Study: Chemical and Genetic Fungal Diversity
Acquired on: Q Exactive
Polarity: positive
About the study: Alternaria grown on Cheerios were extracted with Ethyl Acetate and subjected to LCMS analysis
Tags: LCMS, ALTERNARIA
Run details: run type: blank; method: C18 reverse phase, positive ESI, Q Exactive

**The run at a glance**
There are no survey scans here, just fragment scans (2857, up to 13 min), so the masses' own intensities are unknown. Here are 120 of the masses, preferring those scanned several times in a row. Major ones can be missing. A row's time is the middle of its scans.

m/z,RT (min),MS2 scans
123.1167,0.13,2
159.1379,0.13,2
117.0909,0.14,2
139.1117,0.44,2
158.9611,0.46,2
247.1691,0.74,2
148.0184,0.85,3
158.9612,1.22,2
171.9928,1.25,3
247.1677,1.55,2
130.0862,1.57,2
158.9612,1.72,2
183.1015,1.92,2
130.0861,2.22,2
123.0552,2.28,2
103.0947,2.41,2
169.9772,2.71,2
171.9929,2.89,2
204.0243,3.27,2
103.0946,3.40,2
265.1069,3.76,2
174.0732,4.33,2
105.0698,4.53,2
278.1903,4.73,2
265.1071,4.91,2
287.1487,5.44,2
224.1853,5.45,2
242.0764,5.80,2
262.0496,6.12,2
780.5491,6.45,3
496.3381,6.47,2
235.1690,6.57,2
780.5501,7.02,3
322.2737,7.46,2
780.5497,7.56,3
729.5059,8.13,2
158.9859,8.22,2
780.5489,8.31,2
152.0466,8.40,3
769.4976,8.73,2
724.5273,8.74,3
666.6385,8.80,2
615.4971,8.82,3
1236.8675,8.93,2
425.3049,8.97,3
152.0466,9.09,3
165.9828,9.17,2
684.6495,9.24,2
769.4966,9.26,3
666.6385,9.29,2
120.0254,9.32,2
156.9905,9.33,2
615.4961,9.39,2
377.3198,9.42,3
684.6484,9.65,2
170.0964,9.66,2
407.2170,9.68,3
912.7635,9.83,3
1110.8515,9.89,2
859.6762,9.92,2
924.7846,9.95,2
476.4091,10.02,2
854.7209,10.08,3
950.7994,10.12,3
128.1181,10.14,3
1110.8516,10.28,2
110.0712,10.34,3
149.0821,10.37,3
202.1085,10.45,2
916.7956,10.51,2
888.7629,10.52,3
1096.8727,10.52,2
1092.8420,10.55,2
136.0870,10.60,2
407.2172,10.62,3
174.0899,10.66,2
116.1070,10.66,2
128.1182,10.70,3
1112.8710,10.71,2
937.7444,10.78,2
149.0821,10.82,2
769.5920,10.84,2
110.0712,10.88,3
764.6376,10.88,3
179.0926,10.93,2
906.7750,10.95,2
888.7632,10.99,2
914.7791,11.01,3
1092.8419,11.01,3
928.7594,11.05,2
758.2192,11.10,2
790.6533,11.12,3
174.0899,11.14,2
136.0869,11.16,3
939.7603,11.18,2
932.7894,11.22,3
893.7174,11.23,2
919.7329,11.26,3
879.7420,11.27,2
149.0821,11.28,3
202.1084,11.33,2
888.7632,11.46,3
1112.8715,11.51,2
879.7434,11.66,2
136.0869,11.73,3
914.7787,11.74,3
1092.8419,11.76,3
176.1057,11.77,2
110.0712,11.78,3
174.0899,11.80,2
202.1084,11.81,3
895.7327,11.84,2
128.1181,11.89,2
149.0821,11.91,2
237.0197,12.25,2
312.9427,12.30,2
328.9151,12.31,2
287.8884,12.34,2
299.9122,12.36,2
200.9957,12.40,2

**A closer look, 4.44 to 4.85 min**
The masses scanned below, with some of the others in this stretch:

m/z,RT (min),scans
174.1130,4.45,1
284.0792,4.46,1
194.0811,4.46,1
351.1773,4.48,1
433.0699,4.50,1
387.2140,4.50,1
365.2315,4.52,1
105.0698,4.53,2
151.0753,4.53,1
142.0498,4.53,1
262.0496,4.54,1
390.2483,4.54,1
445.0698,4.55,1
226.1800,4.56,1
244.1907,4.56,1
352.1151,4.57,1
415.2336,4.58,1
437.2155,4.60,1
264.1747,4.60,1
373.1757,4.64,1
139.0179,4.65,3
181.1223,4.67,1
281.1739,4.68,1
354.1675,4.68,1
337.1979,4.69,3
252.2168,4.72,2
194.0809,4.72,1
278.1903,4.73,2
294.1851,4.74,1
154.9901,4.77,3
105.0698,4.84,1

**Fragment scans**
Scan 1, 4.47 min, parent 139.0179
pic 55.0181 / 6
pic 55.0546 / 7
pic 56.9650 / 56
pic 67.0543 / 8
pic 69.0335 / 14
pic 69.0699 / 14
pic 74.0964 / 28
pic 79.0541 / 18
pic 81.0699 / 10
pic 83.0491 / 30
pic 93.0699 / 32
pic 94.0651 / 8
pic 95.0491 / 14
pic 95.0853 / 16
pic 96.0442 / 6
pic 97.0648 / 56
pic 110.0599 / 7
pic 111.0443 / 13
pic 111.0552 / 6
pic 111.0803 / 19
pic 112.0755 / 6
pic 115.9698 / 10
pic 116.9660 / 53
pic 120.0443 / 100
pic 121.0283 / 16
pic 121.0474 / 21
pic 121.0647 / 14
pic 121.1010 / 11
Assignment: Probably not a sample metabolite as such: calcium adduct ion, CaC4H7N2O+. A better scan would help confirm this. Estimated probability 0.77.

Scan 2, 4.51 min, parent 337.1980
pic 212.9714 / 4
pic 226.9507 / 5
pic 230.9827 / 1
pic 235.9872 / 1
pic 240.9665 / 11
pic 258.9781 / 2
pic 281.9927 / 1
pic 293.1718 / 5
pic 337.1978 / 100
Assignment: The ion is C17H30NaO5+. A better scan would help confirm this.

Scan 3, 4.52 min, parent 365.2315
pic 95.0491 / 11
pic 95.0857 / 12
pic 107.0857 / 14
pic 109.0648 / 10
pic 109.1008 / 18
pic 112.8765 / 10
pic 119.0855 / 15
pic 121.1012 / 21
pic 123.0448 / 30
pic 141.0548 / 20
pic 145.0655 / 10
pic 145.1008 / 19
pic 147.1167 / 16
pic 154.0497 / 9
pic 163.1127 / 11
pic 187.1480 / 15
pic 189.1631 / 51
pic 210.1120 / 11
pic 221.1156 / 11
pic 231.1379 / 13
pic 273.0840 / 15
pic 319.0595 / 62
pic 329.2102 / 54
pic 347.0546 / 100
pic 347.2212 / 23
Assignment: Likely formula C21H32O5 ([M+H]+, ion C21H33O5+). Estimated probability 0.78.
Peak assignments:
- m/z 95.0491 C6H7O+
- m/z 95.0857 C7H11+
- m/z 107.0857 C8H11+
- m/z 109.0648 C7H9O+
- m/z 109.1008 C8H13+
- m/z 119.0855 C9H11+
- m/z 121.1012 C9H13+
- m/z 123.0448 C7H7O2+
- m/z 141.0548 C7H9O3+
- m/z 145.0655 C10H9O+
- m/z 145.1008 C11H13+
- m/z 147.1167 C11H15+
- m/z 187.1480 C14H19+
- m/z 189.1631 C14H21+
- m/z 231.1379 C15H19O2+
- m/z 329.2102 C21H29O3+
- m/z 347.2212 C21H31O4+
Possible structures for C21H32O5 [M+H]+ (probability):
- CC1CC(=O)C2=C(O1)OC1(C)C(O)CC3C(C)(C)C(O)CCC3(C)C1C2 (0.06)
- Talarolutin B, CC1CC(=O)C2=C(O1)OC1(C)CCC3C(C)(C)C(O)CC(O)C3(C)C1C2 (0.05)
- Bicycloalternarene 8, CC(=CCC=C(C)C1CCC(C)(O)C1CC1=C(O)C(O)CCC1=O)CO (0.05)
- none of these (0.84)

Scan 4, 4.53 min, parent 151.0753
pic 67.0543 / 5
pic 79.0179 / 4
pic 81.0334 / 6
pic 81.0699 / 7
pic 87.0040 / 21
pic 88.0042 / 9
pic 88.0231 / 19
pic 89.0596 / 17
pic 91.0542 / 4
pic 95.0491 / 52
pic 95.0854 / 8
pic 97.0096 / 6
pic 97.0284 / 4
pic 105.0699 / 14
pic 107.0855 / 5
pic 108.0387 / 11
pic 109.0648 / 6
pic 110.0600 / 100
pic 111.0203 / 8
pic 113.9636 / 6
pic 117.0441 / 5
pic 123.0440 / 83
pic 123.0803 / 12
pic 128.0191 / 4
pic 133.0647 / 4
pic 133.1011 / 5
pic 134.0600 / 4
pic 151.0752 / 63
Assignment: The ion is C9H11O2+.

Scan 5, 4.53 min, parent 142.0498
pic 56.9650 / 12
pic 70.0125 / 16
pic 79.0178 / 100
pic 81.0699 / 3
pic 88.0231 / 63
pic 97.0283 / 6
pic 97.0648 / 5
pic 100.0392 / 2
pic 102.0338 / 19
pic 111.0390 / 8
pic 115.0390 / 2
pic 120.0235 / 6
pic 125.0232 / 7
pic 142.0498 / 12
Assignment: Ion formula probably C6H8NO3+.

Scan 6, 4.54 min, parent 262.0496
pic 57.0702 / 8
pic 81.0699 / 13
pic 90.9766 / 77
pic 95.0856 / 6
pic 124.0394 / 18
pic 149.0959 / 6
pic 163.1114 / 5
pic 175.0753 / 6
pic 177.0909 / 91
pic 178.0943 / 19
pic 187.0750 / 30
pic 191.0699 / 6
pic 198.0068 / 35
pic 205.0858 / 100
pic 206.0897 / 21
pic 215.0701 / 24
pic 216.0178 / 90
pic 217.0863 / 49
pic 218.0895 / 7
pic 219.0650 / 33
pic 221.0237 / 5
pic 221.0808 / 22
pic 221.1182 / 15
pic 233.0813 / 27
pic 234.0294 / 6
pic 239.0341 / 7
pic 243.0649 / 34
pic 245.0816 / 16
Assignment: Probably not a sample metabolite as such: calcium adduct ion, CaC7H15N4O2Cl+. Estimated probability 0.64.

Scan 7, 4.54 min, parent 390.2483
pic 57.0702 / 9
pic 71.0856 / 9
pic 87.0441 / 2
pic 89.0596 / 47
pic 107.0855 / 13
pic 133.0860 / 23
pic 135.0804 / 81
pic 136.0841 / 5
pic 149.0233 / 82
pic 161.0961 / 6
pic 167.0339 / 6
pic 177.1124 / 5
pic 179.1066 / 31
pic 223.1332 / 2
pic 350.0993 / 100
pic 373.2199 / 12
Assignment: Small ions: 135.0804 C9H11O+, 133.0860 C6H13O3+, 107.0855 C8H11+, 89.0596 C4H9O2+, 71.0856 C5H11+, 57.0702 C4H9+. Often a marker: 133.0860 (polyethylene glycol unit), 89.0596 (polyethylene glycol unit); isomers are possible.

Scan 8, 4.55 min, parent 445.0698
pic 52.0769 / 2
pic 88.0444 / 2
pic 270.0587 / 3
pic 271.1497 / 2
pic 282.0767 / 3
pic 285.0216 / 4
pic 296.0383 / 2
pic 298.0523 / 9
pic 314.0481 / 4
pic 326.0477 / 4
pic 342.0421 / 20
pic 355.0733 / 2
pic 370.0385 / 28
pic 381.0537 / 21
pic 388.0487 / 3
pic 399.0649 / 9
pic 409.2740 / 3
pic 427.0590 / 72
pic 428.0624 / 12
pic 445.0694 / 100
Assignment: Ion formula probably C20H17N2O8S+. Estimated probability 0.59.
Peak assignments:
- m/z 282.0767 C16H12NO4+
- m/z 285.0216 C15H9O4S+
- m/z 298.0523 C16H12NO3S+
- m/z 314.0481 C16H12NO4S+
- m/z 326.0477 C17H12NO4S+
- m/z 342.0421 C17H12NO5S+
- m/z 370.0385 C18H12NO6S+
- m/z 381.0537 C19H13N2O5S+
- m/z 388.0487 C18H14NO7S+
- m/z 399.0649 C19H15N2O6S+
- m/z 427.0590 C20H15N2O7S+
- m/z 445.0694 precursor

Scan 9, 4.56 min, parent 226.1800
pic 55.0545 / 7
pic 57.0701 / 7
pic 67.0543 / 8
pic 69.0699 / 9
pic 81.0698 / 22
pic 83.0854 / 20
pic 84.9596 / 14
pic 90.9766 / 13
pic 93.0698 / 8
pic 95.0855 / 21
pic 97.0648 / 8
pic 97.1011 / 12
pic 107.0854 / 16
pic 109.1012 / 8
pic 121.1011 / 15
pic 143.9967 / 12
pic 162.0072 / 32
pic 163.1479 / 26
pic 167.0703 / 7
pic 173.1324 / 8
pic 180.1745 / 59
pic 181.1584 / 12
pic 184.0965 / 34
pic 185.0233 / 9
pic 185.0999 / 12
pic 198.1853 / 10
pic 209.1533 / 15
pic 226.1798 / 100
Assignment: The ion is C13H24NO2+. Estimated probability 1.00.
Peak assignments:
- m/z 55.0545 C4H7+
- m/z 57.0701 C4H9+
- m/z 67.0543 C5H7+
- m/z 69.0699 C5H9+
- m/z 81.0698 C6H9+
- m/z 83.0854 C6H11+
- m/z 93.0698 C7H9+
- m/z 95.0855 C7H11+
- m/z 97.0648 C6H9O+
- m/z 97.1011 C7H13+
- m/z 107.0854 C8H11+
- m/z 109.1012 C8H13+
- m/z 121.1011 C9H13+
- m/z 163.1479 C12H19+
- m/z 173.1324 C13H17+
- m/z 180.1745 C12H22N+
- m/z 181.1584 C12H21O+
- m/z 198.1853 C12H24NO+
- m/z 209.1533 C13H21O2+
- m/z 226.1798 precursor

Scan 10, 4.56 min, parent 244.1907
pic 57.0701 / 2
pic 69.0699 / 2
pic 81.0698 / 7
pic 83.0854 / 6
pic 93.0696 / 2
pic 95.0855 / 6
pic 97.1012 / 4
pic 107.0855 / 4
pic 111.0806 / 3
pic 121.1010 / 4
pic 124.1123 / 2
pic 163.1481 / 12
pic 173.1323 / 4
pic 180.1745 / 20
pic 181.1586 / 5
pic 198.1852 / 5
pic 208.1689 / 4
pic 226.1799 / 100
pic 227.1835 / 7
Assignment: Likely formula C13H25NO3 ([M+H]+, ion C13H26NO3+). Estimated probability 0.99. Class: Fatty Acyls.
Peak assignments:
- m/z 81.0698 C6H9+
- m/z 83.0854 C6H11+
- m/z 95.0855 C7H11+
- m/z 97.1012 C7H13+
- m/z 107.0855 C8H11+
- m/z 163.1481 C12H19+
- m/z 180.1745 C12H22N+
- m/z 181.1586 C12H21O+
- m/z 198.1852 C12H24NO+
- m/z 226.1799 C13H24NO2+
Possible structures for C13H25NO3 [M+H]+ (probability):
- 13-amino-13-oxotridecanoic acid, NC(=O)CCCCCCCCCCCC(=O)O (in silico) (0.21)
- none of these (0.79)

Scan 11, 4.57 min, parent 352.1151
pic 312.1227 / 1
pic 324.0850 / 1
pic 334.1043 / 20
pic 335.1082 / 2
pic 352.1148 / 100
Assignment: Likely formula C18H19NO5 ([M+Na]+, ion C18H19NNaO5+). Estimated probability 0.74.
Peak assignments:
- m/z 312.1227 C18H18NO4+
- m/z 324.0850 C16H15NNaO5+
- m/z 334.1043 C18H17NNaO4+
- m/z 352.1148 precursor

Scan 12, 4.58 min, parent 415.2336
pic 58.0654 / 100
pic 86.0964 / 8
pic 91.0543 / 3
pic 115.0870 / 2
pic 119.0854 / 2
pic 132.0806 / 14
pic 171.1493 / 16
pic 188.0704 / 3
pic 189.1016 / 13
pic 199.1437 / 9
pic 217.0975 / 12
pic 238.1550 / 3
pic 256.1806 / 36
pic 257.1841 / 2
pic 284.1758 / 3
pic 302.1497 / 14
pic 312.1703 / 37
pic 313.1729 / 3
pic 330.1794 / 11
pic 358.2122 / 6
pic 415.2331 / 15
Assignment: [M+H]+ of Tentoxin (C22H30N4O4); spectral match. C1(C)C(=O)NC(CC(C)C)C(=O)N(C)C(=Cc2ccccc2)C(=O)NCC(=O)N1C A positional isomer or stereoisomer could give the same spectrum. (Organic acids and derivatives > Carboxylic acids and derivatives).
Peak assignments:
- m/z 58.0654 C3H8N+
- m/z 86.0964 C5H12N+
- m/z 91.0543 C7H7+
- m/z 115.0870 C5H11N2O+
- m/z 132.0806 C9H10N+
- m/z 171.1493 C9H19N2O+
- m/z 188.0704 C11H10NO2+
- m/z 189.1016 C11H13N2O+
- m/z 199.1437 C10H19N2O2+
- m/z 217.0975 C12H13N2O2+
- m/z 238.1550 C12H20N3O2+
- m/z 256.1806 C16H22N3+
- m/z 284.1758 C17H22N3O+
- m/z 302.1497 C16H20N3O3+
- m/z 312.1703 C18H22N3O2+
- m/z 358.2122 C20H28N3O3+
- m/z 415.2331 precursor

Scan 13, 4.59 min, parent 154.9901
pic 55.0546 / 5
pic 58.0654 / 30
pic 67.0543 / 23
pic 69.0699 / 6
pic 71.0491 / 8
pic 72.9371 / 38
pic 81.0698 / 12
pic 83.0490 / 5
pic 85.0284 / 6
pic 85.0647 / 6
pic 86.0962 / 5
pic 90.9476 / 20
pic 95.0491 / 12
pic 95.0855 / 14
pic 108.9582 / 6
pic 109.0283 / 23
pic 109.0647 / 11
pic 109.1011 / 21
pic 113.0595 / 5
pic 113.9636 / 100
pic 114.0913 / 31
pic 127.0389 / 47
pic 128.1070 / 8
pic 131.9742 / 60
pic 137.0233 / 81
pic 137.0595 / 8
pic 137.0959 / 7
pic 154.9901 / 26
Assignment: Probably not a sample metabolite as such: iron adduct ion, FeC4H7N2O+. Estimated probability 0.93.

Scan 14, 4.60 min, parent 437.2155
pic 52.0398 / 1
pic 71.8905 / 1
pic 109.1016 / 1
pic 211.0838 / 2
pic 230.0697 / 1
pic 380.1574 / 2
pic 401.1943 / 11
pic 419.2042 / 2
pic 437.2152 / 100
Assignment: Comes out with scan 12, and together they fit one molecule, C22H30N4O4, as [M+H]+ there and [M+Na]+ here. Likely Tentoxin, CC(C)CC1NC(=O)C(C)N(C)C(=O)CNC(=O)C(=Cc2ccccc2)N(C)C1=O or a close isomer (C22H30N4O4, [M+Na]+). A better scan would help confirm this. Estimated probability 0.75.
Peak assignments:
- m/z 109.1016 C8H13+
- m/z 211.0838 C11H12N2NaO+
- m/z 230.0697 C15H11NaO+•
- m/z 380.1574 C19H23N3NaO4+
- m/z 419.2042 C22H28N4NaO3+
- m/z 437.2152 precursor

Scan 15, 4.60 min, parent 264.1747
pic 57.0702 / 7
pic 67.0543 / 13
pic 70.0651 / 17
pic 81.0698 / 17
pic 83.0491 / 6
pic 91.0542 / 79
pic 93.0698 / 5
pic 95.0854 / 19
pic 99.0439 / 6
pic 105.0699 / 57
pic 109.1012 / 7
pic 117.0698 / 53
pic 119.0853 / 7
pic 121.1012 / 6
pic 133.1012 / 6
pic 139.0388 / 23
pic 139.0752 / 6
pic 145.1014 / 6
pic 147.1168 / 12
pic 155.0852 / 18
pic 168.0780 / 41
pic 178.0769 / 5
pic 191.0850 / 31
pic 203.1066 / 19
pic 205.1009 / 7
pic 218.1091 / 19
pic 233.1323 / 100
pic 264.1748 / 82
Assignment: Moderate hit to Nortriptyline, C1Cc2ccccc2C(=CCCNC)c2ccccc21; C19H21N as [M+H]+. The formula is firmer than the structure. Compound class: Benzenoids / Dibenzocycloheptenes.
Peak assignments:
- m/z 70.0651 C4H8N+
- m/z 91.0542 C7H7+
- m/z 105.0699 C8H9+
- m/z 117.0698 C9H9+
- m/z 155.0852 C12H11+
- m/z 191.0850 C15H11+
- m/z 205.1009 C16H13+
- m/z 218.1091 C17H14+•
- m/z 233.1323 C18H17+
- m/z 264.1748 precursor

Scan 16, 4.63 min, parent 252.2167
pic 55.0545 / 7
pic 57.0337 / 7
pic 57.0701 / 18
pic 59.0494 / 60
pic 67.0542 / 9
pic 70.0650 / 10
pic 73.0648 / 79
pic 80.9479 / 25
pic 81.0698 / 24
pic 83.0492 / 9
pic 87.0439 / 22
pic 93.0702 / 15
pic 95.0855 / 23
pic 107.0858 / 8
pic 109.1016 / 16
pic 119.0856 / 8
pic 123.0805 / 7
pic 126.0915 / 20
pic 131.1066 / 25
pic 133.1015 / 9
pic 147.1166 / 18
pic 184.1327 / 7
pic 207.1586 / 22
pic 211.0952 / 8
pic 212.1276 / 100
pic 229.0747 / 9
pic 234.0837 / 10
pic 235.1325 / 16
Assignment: Likely formula C12H26O4 ([M+NH4]+, ion C12H30NO4+). Estimated probability 0.76.
Peak assignments:
- m/z 55.0545 C4H7+
- m/z 57.0337 C3H5O+
- m/z 57.0701 C4H9+
- m/z 59.0494 C3H7O+
- m/z 67.0542 C5H7+
- m/z 73.0648 C4H9O+
- m/z 81.0698 C6H9+
- m/z 83.0492 C5H7O+
- m/z 87.0439 C4H7O2+
- m/z 93.0702 C7H9+
- m/z 95.0855 C7H11+
- m/z 107.0858 C8H11+
- m/z 109.1016 C8H13+
- m/z 119.0856 C9H11+
- m/z 123.0805 C8H11O+
- m/z 131.1066 C7H15O2+
- m/z 133.1015 C10H13+
- m/z 207.1586 C10H23O4+

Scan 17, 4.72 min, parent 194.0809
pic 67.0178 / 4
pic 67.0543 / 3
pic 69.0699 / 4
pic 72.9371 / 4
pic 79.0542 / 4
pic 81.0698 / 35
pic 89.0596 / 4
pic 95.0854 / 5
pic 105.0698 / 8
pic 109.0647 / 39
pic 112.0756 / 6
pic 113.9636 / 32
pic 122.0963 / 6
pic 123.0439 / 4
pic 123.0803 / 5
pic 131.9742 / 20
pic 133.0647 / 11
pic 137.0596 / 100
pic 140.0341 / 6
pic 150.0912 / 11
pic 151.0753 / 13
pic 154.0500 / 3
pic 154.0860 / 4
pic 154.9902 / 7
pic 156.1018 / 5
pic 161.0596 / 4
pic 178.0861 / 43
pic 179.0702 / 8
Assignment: The ion is C10H12NO3+. Estimated probability 0.96.
Peak assignments:
- m/z 69.0699 C5H9+
- m/z 81.0698 C6H9+
- m/z 89.0596 C4H9O2+
- m/z 95.0854 C7H11+
- m/z 105.0698 C8H9+
- m/z 109.0647 C7H9O+
- m/z 112.0756 C6H10NO+
- m/z 122.0963 C8H12N+
- m/z 123.0803 C8H11O+
- m/z 133.0647 C9H9O+
- m/z 137.0596 C8H9O2+
- m/z 140.0341 C6H6NO3+
- m/z 150.0912 C9H12NO+
- m/z 151.0753 C9H11O2+

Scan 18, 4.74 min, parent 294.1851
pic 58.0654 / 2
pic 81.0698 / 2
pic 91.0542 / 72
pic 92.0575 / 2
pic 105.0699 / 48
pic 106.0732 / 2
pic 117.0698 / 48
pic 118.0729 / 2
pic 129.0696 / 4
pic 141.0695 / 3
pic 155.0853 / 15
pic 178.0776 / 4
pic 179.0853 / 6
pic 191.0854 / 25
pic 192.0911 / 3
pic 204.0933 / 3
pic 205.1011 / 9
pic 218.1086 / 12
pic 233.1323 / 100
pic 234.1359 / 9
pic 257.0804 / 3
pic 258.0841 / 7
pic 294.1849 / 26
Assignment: The ion is C20H24NO+. Estimated probability 1.00. Class: Dibenzocycloheptenes.
Peak assignments:
- m/z 91.0542 C7H7+
- m/z 105.0699 C8H9+
- m/z 117.0698 C9H9+
- m/z 155.0853 C12H11+
- m/z 179.0853 C14H11+
- m/z 191.0854 C15H11+
- m/z 205.1011 C16H13+
- m/z 218.1086 C17H14+•
- m/z 233.1323 C18H17+
- m/z 294.1849 precursor

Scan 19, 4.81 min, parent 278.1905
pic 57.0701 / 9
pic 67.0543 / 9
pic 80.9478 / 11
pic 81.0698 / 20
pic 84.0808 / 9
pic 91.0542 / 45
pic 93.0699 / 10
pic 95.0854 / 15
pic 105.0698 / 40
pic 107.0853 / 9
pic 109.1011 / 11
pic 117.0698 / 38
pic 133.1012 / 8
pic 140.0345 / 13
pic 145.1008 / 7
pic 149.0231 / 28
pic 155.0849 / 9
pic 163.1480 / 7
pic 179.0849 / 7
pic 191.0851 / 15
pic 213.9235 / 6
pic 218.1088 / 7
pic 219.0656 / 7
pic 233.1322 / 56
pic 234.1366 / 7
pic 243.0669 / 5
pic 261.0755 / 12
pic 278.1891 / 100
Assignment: The ion is C20H24N+. Estimated probability 1.00. Class: Dibenzocycloheptenes.
Peak assignments:
- m/z 57.0701 C4H9+
- m/z 67.0543 C5H7+
- m/z 81.0698 C6H9+
- m/z 84.0808 C5H10N+
- m/z 91.0542 C7H7+
- m/z 93.0699 C7H9+
- m/z 95.0854 C7H11+
- m/z 105.0698 C8H9+
- m/z 107.0853 C8H11+
- m/z 109.1011 C8H13+
- m/z 117.0698 C9H9+
- m/z 133.1012 C10H13+
- m/z 145.1008 C11H13+
- m/z 155.0849 C12H11+
- m/z 163.1480 C12H19+
- m/z 179.0849 C14H11+
- m/z 191.0851 C15H11+
- m/z 218.1088 C17H14+•
- m/z 233.1322 C18H17+
- m/z 278.1891 precursor

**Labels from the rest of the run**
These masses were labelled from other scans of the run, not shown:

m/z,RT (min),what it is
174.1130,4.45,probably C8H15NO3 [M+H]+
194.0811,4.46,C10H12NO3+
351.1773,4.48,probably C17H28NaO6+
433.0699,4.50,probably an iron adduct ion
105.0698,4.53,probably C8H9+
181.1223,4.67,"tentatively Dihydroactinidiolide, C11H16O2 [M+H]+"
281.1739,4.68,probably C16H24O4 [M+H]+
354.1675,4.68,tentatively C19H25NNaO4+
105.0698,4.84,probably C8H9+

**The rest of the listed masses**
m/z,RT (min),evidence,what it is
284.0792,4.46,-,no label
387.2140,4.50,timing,probably [M+Na]+ of the molecule that gives 365.2315 (C21H32O5)
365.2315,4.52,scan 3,probably C21H32O5 [M+H]+
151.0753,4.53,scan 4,probably C9H11O2+
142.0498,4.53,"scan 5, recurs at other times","tentatively C6H8NO3+ (perhaps background, or a peak's tail)"
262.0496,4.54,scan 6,probably a calcium adduct ion
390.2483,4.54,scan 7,no label
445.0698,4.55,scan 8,tentatively C20H17N2O8S+
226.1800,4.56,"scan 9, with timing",probably [M+H-H2O]+ of the molecule that gives 244.1907 (C13H25NO3)
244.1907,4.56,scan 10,probably C13H25NO3 [M+H]+
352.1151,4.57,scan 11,probably C18H19NO5 [M+Na]+
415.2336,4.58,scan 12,"putatively Tentoxin or an isomer, C22H30N4O4 [M+H]+"
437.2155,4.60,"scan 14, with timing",probably [M+Na]+ of the molecule that gives 415.2336 (putatively Tentoxin or an isomer)
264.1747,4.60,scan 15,"tentatively Nortriptyline or an isomer, C19H21N [M+H]+"
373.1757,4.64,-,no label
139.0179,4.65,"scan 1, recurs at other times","probably a calcium adduct ion (perhaps background, or a peak's tail)"
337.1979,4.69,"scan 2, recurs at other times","probably C17H30NaO5+ (perhaps background, or a peak's tail)"
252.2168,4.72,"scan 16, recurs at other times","probably C12H26O4 [M+NH4]+ (perhaps background, or a peak's tail)"
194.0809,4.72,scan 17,C10H12NO3+
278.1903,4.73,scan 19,C20H24N+
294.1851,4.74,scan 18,C20H24NO+
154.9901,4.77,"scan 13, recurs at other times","probably an iron adduct ion (perhaps background, or a peak's tail)"

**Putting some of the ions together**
- At 4.52 min, 2 masses probably come from one molecule, C21H32O5: 365.2315 [M+H]+ and 387.2140 [M+Na]+.
- At 4.56 min, 2 masses probably come from one molecule, C13H25NO3: 244.1907 [M+H]+ and 226.1800 [M+H-H2O]+.
- At 4.58 min, 2 masses probably come from one molecule, putatively Tentoxin or an isomer (C22H30N4O4): 415.2336 [M+H]+ and 437.2155 [M+Na]+.